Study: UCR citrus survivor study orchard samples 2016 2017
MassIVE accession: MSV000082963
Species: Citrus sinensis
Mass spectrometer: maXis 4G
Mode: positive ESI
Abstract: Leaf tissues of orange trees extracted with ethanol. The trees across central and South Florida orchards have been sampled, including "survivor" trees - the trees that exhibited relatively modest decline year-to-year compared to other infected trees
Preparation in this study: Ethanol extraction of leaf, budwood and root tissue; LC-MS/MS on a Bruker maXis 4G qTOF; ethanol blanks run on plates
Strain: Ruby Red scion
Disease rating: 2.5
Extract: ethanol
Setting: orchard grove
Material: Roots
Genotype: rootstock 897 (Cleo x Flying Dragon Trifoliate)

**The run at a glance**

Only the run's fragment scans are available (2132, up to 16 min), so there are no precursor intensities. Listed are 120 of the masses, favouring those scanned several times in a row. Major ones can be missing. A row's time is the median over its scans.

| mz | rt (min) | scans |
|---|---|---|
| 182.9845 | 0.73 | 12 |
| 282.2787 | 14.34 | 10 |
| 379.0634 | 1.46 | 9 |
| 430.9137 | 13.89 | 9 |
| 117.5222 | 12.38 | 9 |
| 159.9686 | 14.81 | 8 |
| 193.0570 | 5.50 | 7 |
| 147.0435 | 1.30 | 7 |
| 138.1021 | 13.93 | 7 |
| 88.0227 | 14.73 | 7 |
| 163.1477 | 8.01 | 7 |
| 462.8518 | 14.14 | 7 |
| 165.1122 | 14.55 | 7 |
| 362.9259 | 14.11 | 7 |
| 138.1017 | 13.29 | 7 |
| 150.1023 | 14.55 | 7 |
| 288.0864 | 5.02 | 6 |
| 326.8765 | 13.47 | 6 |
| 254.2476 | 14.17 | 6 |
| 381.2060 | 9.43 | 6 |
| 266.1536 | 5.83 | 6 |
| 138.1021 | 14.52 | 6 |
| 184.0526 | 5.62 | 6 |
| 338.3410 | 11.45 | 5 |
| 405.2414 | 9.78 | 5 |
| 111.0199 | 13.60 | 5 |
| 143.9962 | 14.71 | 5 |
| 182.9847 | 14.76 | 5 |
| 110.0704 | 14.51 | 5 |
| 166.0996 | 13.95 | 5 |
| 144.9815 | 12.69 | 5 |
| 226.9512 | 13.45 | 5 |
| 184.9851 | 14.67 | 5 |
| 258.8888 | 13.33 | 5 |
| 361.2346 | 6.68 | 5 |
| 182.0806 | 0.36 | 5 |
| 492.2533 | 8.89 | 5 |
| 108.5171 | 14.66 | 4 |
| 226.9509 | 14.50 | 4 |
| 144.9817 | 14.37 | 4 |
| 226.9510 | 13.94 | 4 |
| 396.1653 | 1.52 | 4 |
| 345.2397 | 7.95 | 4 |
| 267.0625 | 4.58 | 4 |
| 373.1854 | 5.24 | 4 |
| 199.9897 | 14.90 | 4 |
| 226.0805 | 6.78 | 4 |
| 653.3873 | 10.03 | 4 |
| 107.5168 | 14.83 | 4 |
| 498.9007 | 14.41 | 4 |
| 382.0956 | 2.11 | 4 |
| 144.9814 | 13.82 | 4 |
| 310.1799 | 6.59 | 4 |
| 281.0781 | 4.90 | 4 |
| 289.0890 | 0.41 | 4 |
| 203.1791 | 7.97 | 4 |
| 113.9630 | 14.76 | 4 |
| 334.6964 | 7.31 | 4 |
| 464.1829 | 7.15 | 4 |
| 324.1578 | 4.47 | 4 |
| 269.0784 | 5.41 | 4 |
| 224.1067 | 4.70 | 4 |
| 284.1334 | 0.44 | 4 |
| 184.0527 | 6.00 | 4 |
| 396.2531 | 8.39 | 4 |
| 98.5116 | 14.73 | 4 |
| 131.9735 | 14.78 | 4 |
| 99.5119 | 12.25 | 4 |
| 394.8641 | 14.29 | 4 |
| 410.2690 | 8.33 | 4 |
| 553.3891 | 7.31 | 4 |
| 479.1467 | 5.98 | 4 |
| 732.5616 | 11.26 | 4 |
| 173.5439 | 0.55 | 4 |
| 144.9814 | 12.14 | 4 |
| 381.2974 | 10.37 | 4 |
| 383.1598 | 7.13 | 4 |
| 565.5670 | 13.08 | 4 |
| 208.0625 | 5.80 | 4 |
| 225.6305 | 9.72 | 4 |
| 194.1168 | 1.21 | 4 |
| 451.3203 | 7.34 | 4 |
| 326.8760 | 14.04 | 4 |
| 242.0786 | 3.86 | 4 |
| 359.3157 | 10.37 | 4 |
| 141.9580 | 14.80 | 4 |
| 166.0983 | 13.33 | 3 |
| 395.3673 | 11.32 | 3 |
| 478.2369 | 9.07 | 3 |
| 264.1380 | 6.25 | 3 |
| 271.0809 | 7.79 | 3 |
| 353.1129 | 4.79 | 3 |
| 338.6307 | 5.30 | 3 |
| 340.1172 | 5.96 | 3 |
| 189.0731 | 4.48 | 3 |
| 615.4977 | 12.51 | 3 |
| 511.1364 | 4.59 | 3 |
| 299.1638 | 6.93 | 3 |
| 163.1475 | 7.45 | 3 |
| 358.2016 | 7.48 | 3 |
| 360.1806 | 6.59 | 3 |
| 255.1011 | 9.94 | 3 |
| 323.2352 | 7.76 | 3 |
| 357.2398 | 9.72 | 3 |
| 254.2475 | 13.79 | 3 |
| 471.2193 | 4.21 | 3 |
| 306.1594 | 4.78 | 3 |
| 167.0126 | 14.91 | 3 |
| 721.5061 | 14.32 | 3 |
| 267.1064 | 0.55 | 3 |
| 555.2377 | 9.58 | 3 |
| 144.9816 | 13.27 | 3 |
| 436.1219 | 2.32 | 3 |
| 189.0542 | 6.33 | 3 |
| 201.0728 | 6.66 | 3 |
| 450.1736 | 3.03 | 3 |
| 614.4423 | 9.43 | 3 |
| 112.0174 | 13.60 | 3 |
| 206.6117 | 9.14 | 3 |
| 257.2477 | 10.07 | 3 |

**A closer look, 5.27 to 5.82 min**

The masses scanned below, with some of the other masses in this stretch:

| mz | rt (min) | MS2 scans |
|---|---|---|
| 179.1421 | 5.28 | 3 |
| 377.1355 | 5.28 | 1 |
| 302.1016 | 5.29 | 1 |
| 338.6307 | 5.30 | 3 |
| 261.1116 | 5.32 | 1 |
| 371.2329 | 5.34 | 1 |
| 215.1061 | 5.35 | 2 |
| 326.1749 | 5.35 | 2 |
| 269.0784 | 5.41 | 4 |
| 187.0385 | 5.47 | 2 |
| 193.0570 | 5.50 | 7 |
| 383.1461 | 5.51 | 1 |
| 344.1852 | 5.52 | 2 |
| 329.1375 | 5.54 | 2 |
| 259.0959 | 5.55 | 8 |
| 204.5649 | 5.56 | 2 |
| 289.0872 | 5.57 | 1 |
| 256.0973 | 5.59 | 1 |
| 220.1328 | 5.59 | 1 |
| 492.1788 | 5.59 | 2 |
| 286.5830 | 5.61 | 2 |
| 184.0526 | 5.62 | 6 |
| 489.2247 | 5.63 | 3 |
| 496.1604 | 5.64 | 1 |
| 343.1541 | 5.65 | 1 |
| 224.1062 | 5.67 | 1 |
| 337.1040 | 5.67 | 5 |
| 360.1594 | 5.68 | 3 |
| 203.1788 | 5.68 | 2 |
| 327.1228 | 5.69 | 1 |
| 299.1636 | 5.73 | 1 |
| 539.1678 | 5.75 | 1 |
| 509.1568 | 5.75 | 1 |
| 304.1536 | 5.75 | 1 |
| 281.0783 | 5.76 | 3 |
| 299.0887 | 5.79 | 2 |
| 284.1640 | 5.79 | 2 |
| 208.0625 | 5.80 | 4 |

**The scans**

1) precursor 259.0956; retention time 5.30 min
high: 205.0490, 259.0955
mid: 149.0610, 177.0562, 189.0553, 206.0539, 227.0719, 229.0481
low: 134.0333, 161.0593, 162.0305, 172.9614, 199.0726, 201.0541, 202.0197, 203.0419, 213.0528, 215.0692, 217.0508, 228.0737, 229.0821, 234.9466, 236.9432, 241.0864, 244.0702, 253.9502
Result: Ion C15H15O4+, likely [M+H]+ of C15H14O4; structure open. Confidence 0.89. Class: Benzopyrans.
Assigned peaks:
189.0553 C11H9O3+ (loss of C4H6O)
201.0541 C12H9O3+ (loss of C3H6O)
205.0490 C11H9O4+ (loss of C4H6)
213.0528 C13H9O3+ (loss of C2H6O)
215.0692 C13H11O3+ (loss of C2H4O)
229.0481 C13H9O4+ (loss of C2H6)
241.0864 C15H13O3+ (loss of H2O)
259.0955 C15H15O4+ precursor
Ranked candidates:
Cc1cc(=O)c2c(O)c3c(cc2o1)OC(C(C)(C)O)C3 as [M+H-H2O]+, p=0.18
Ptaeroxylin, CC1=CCc2c(cc3oc(C)cc(=O)c3c2O)OC1 as [M+H]+, p=0.09
other, p=0.73

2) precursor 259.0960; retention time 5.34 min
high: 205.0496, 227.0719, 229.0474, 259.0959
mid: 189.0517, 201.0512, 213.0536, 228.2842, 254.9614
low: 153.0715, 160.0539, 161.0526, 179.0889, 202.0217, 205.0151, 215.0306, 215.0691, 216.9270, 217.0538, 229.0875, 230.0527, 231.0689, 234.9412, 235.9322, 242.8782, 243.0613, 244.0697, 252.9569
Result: Ion C15H15O4+, likely [M+H]+ of C15H14O4; structure open.

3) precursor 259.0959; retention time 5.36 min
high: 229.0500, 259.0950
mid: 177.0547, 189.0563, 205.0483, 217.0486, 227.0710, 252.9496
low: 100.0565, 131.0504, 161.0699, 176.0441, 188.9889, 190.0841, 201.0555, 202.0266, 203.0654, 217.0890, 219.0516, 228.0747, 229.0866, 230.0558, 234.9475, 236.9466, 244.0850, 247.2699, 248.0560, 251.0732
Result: The ion is C15H15O4+. Confidence 0.98.
Assigned peaks:
177.0547 C10H9O3+ (loss of C5H6O)
205.0483 C11H9O4+ (loss of C4H6)
217.0486 C12H9O4+ (loss of C3H6)
227.0710 C14H11O3+ (loss of CH4O)
229.0500 C13H9O4+ (loss of C2H6)
229.0866 C14H13O3+ (loss of CH2O)
259.0950 C15H15O4+ precursor

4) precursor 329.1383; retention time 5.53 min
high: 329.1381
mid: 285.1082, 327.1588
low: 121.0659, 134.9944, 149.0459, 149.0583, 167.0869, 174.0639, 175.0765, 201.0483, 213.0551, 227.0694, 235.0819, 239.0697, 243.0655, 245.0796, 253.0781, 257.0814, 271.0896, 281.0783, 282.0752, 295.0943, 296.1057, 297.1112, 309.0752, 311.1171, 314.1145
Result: Best ion formula, uncertain: C19H21O5+.

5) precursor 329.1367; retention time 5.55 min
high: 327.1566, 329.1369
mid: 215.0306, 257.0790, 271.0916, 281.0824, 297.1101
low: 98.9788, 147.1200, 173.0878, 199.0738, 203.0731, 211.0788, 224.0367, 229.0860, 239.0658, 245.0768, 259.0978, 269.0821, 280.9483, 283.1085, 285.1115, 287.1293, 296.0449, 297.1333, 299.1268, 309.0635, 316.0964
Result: The ion is C19H21O5+. This scan alone may not settle the call.

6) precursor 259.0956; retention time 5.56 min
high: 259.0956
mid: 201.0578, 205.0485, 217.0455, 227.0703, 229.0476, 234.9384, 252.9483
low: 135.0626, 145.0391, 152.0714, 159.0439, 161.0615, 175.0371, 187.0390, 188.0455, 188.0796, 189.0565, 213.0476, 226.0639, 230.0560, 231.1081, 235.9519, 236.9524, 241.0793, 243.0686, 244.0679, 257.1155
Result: Ion C15H15O4+, likely [M+H]+ of C15H14O4; structure open.

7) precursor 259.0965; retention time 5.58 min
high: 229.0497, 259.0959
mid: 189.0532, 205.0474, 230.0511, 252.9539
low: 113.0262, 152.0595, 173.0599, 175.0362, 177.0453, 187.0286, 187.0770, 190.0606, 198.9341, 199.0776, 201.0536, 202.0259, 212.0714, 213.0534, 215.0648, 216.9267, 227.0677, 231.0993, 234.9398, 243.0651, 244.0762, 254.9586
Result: The ion is C15H15O4+. Confidence 1.00. Class: Coumarins and derivatives.
Assigned peaks:
173.0599 C11H9O2+ (loss of C4H6O2)
189.0532 C11H9O3+ (loss of C4H6O)
201.0536 C12H9O3+ (loss of C3H6O)
205.0474 C11H9O4+ (loss of C4H6)
213.0534 C13H9O3+ (loss of C2H6O)
227.0677 C14H11O3+ (loss of CH4O)
229.0497 C13H9O4+ (loss of C2H6)
231.0993 C14H15O3+ (loss of CO)
243.0651 C14H11O4+ (loss of CH4)
259.0959 C15H15O4+ precursor
Ranked candidates for C15H14O4 [M+H]+:
4-methoxy-8,8-dimethylpyrano[2,3-f]chromen-2-one, COc1cc(=O)oc2c3c(ccc12)OC(C)(C)C=C3, p=0.14
Alloxanthoxyletin, COc1cc2oc(=O)ccc2c2c1C=CC(C)(C)O2, p=0.08
Xanthoxyletin, COc1c2c(cc3oc(=O)ccc13)OC(C)(C)C=C2, p=0.08
3-methoxy-8,8-dimethylpyrano[2,3-f]chromen-2-one, COc1cc2ccc3c(c2oc1=O)C=CC(C)(C)O3, p=0.04
5-Methoxyseselin, COc1cc2c(c3oc(=O)ccc13)C=CC(C)(C)O2, p=0.04
other, p=0.62

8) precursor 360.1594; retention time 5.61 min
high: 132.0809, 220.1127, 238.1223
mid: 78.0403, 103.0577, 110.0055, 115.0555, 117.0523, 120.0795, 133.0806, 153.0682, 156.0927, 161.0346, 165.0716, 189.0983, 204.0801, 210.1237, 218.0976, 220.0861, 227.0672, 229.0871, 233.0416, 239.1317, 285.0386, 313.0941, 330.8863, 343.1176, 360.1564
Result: Ion C23H22NO3+, likely [M+H]+ of C23H21NO3; structure open. This scan alone may not settle the call. Confidence 0.70.
Assigned peaks:
120.0795 C8H10N+
132.0809 C9H10N+
153.0682 C12H9+
204.0801 C15H10N+ (loss of C8H12O3)
220.1127 C16H14N+ (loss of C7H8O3)
227.0672 C14H11O3+ (loss of C9H11N)
238.1223 C16H16NO+ (loss of C7H6O2)
360.1564 C23H22NO3+ precursor
Ranked candidates for C23H21NO3 [M+H]+:
(2,3-diphenylmorpholin-2-yl) benzoate, O=C(OC1(c2ccccc2)OCCNC1c1ccccc1)c1ccccc1, p=0.30
[2-(2,5-dimethylanilino)-2-oxo-1-phenylethyl] benzoate, Cc1ccc(C)c(NC(=O)C(OC(=O)c2ccccc2)c2ccccc2)c1, p=0.06
other, p=0.64

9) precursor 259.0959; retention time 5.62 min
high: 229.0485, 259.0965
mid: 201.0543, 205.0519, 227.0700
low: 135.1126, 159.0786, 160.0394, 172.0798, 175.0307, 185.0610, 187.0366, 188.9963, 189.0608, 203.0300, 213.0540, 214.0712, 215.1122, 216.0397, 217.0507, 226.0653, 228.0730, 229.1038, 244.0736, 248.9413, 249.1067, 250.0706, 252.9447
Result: Tentatively Xanthoxyletin, COc1c2c(cc3oc(=O)ccc13)OC(C)(C)C=C2 or a related isomer (C15H14O4, [M+H]+). Confidence 0.55. Class: Coumarins and derivatives.
Assigned peaks:
159.0786 C11H11O+ (loss of C4H4O3)
187.0366 C11H7O3+ (loss of C4H8O)
201.0543 C12H9O3+ (loss of C3H6O)
213.0540 C13H9O3+ (loss of C2H6O)
227.0700 C14H11O3+ (loss of CH4O)
229.0485 C13H9O4+ (loss of C2H6)
259.0965 C15H15O4+ precursor
Ranked candidates for C15H14O4 [M+H]+:
Xanthoxyletin, COc1c2c(cc3oc(=O)ccc13)OC(C)(C)C=C2, p=0.10
4-methoxy-8,8-dimethylpyrano[2,3-f]chromen-2-one, COc1cc(=O)oc2c3c(ccc12)OC(C)(C)C=C3, p=0.08
Alloxanthoxyletin, COc1cc2oc(=O)ccc2c2c1C=CC(C)(C)O2, p=0.06
5-Methoxyseselin, COc1cc2c(c3oc(=O)ccc13)C=CC(C)(C)O2, p=0.05
other, p=0.71

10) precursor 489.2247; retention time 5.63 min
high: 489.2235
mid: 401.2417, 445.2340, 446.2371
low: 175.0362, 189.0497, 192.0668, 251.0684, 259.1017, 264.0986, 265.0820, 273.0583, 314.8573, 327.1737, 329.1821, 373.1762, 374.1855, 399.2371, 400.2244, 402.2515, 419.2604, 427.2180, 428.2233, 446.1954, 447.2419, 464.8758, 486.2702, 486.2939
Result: Ion C28H34NaO6+, likely [M+Na]+ of C28H34O6; structure open. Confidence 0.84.
Assigned peaks:
175.0362 C8H8NaO3+
189.0497 C9H10NaO3+
265.0820 C15H14NaO3+
401.2417 C26H34NaO2+ (loss of C2O4)
445.2340 C27H34NaO4+ (loss of CO2)
489.2235 C28H34NaO6+ precursor

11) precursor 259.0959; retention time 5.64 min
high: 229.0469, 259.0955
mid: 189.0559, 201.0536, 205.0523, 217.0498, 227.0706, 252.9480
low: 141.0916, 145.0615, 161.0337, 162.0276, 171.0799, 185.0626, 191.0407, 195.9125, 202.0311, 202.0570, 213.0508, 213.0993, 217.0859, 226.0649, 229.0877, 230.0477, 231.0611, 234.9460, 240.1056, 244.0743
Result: Ion C15H15O4+, likely [M+H]+ of C15H14O4; structure open. Confidence 0.79.
Assigned peaks:
171.0799 C12H11O+ (loss of C3H4O3)
201.0536 C12H9O3+ (loss of C3H6O)
217.0498 C12H9O4+ (loss of C3H6)
217.0859 C13H13O3+ (loss of C2H2O)
227.0706 C14H11O3+ (loss of CH4O)
229.0469 C13H9O4+ (loss of C2H6)
259.0955 C15H15O4+ precursor
Ranked candidates for C15H14O4 [M+H]+:
4-methoxy-8,8-dimethylpyrano[2,3-f]chromen-2-one, COc1cc(=O)oc2c3c(ccc12)OC(C)(C)C=C3, p=0.18
5-Methoxyseselin, COc1cc2c(c3oc(=O)ccc13)C=CC(C)(C)O2, p=0.07
Xanthoxyletin, COc1c2c(cc3oc(=O)ccc13)OC(C)(C)C=C2, p=0.05
Alloxanthoxyletin, COc1cc2oc(=O)ccc2c2c1C=CC(C)(C)O2, p=0.03
5-methoxy-2,2-dimethylpyrano[3,2-h]chromen-9-one, COc1cc2ccc(=O)oc2c2c1C=CC(C)(C)O2, p=0.03
other, p=0.64

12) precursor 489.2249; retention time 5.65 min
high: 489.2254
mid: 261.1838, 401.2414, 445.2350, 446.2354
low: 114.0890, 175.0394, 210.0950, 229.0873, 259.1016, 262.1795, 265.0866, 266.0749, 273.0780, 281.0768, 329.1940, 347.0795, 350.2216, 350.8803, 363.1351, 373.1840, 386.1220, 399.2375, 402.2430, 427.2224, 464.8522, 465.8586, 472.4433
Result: The ion is C28H34NaO6+. This scan alone may not settle the call.

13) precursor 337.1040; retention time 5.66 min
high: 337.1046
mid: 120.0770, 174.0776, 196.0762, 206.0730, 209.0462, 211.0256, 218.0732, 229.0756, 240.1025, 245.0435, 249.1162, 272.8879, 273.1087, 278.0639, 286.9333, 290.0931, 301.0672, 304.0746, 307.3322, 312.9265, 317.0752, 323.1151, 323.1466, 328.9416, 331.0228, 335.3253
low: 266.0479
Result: The ion is C18H18NaO5+. Another ion of the same compound would help confirm this.

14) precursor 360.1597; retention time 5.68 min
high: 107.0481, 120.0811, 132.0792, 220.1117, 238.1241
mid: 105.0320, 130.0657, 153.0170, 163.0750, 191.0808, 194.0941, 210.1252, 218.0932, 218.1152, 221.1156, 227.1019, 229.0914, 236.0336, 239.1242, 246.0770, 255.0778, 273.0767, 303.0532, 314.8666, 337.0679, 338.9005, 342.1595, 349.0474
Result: Ion C23H22NO3+, likely [M+H]+ of C23H21NO3; structure open. Confidence 0.75.
Assigned peaks:
105.0320 C7H5O+
107.0481 C7H7O+
120.0811 C8H10N+
130.0657 C9H8N+
132.0792 C9H10N+
163.0750 C10H11O2+ (loss of C13H11NO)
194.0941 C14H12N+ (loss of C9H10O3)
210.1252 C15H16N+ (loss of C8H6O3)
218.1152 C13H16NO2+ (loss of C10H6O)
220.1117 C16H14N+ (loss of C7H8O3)
255.0778 C19H11O+ (loss of C4H11NO2)
Ranked candidates for C23H21NO3 [M+H]+:
(2,3-diphenylmorpholin-2-yl) benzoate, O=C(OC1(c2ccccc2)OCCNC1c1ccccc1)c1ccccc1, p=0.48
[2-(2,5-dimethylanilino)-2-oxo-1-phenylethyl] benzoate, Cc1ccc(C)c(NC(=O)C(OC(=O)c2ccccc2)c2ccccc2)c1, p=0.09
other, p=0.43

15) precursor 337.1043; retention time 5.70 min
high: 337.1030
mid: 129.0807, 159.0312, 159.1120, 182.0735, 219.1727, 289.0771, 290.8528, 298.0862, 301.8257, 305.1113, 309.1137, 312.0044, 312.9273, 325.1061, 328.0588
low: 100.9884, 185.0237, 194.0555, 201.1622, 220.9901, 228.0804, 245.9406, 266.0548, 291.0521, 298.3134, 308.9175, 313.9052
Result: Best ion formula, uncertain: C18H18NaO5+. Another ion of the same compound would help confirm this.

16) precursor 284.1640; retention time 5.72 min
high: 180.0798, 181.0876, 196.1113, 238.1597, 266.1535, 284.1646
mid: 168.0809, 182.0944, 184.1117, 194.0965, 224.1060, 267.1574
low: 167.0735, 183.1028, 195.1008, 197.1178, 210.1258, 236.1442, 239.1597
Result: Ion C18H22NO2+, likely [M+H]+ of C18H21NO2; structure open. Confidence 0.90.
Assigned peaks:
168.0809 C12H10N+ (loss of C6H12O2)
180.0798 C13H10N+ (loss of C5H12O2)
182.0944 C13H12N+ (loss of C5H10O2)
184.1117 C13H14N+ (loss of C5H8O2)
194.0965 C14H12N+ (loss of C4H10O2)
196.1113 C14H14N+ (loss of C4H8O2)
224.1060 C15H14NO+ (loss of C3H8O)
238.1597 C17H20N+ (loss of CH2O2)
266.1535 C18H20NO+ (loss of H2O)
284.1646 C18H22NO2+ precursor

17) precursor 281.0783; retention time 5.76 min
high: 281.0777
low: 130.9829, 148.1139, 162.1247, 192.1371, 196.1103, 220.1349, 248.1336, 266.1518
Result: Best ion formula, uncertain: C15H14NaO4+. This scan alone may not settle the call.

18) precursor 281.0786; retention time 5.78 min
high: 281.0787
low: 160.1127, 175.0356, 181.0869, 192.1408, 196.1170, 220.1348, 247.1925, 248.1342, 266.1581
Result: Best ion formula, uncertain: C15H14NaO4+. This scan alone may not settle the call.

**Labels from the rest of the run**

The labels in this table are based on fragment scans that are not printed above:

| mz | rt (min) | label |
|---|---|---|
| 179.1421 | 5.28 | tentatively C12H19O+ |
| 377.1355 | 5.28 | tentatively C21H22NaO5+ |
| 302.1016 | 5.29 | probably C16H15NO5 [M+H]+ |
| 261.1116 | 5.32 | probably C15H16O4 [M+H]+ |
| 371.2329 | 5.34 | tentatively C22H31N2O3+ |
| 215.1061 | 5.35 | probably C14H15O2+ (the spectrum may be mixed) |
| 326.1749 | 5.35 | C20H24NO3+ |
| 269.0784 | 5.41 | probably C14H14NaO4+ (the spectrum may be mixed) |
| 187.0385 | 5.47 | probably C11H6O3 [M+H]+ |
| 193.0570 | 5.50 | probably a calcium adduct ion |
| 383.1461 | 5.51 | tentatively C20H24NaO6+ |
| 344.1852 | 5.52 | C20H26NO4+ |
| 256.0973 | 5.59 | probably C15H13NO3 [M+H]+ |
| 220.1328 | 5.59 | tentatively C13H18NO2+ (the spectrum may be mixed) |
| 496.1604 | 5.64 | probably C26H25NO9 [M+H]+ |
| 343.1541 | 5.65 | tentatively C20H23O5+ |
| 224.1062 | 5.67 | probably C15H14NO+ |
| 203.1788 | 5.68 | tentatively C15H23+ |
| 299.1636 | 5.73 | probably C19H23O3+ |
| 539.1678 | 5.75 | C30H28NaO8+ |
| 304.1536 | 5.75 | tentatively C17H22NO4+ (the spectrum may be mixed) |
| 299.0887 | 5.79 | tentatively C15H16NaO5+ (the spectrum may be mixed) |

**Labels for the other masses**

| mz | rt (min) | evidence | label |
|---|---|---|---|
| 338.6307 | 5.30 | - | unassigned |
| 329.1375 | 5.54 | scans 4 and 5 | tentatively C19H21O5+ |
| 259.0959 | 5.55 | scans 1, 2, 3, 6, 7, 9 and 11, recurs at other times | tentatively Xanthoxyletin or an isomer, C15H14O4 [M+H]+ (perhaps background, or a peak's tail) |
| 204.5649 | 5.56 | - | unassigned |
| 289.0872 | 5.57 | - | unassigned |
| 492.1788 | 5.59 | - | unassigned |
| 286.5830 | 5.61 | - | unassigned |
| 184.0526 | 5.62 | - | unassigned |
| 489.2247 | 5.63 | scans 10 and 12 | probably C28H34O6 [M+Na]+ |
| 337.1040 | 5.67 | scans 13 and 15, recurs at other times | probably C18H18NaO5+ (perhaps background, or a peak's tail) |
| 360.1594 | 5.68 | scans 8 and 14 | probably C23H21NO3 [M+H]+ |
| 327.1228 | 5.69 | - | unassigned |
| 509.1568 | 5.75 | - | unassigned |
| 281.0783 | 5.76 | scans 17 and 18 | tentatively C15H14NaO4+ |
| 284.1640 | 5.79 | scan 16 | probably C18H21NO2 [M+H]+ |
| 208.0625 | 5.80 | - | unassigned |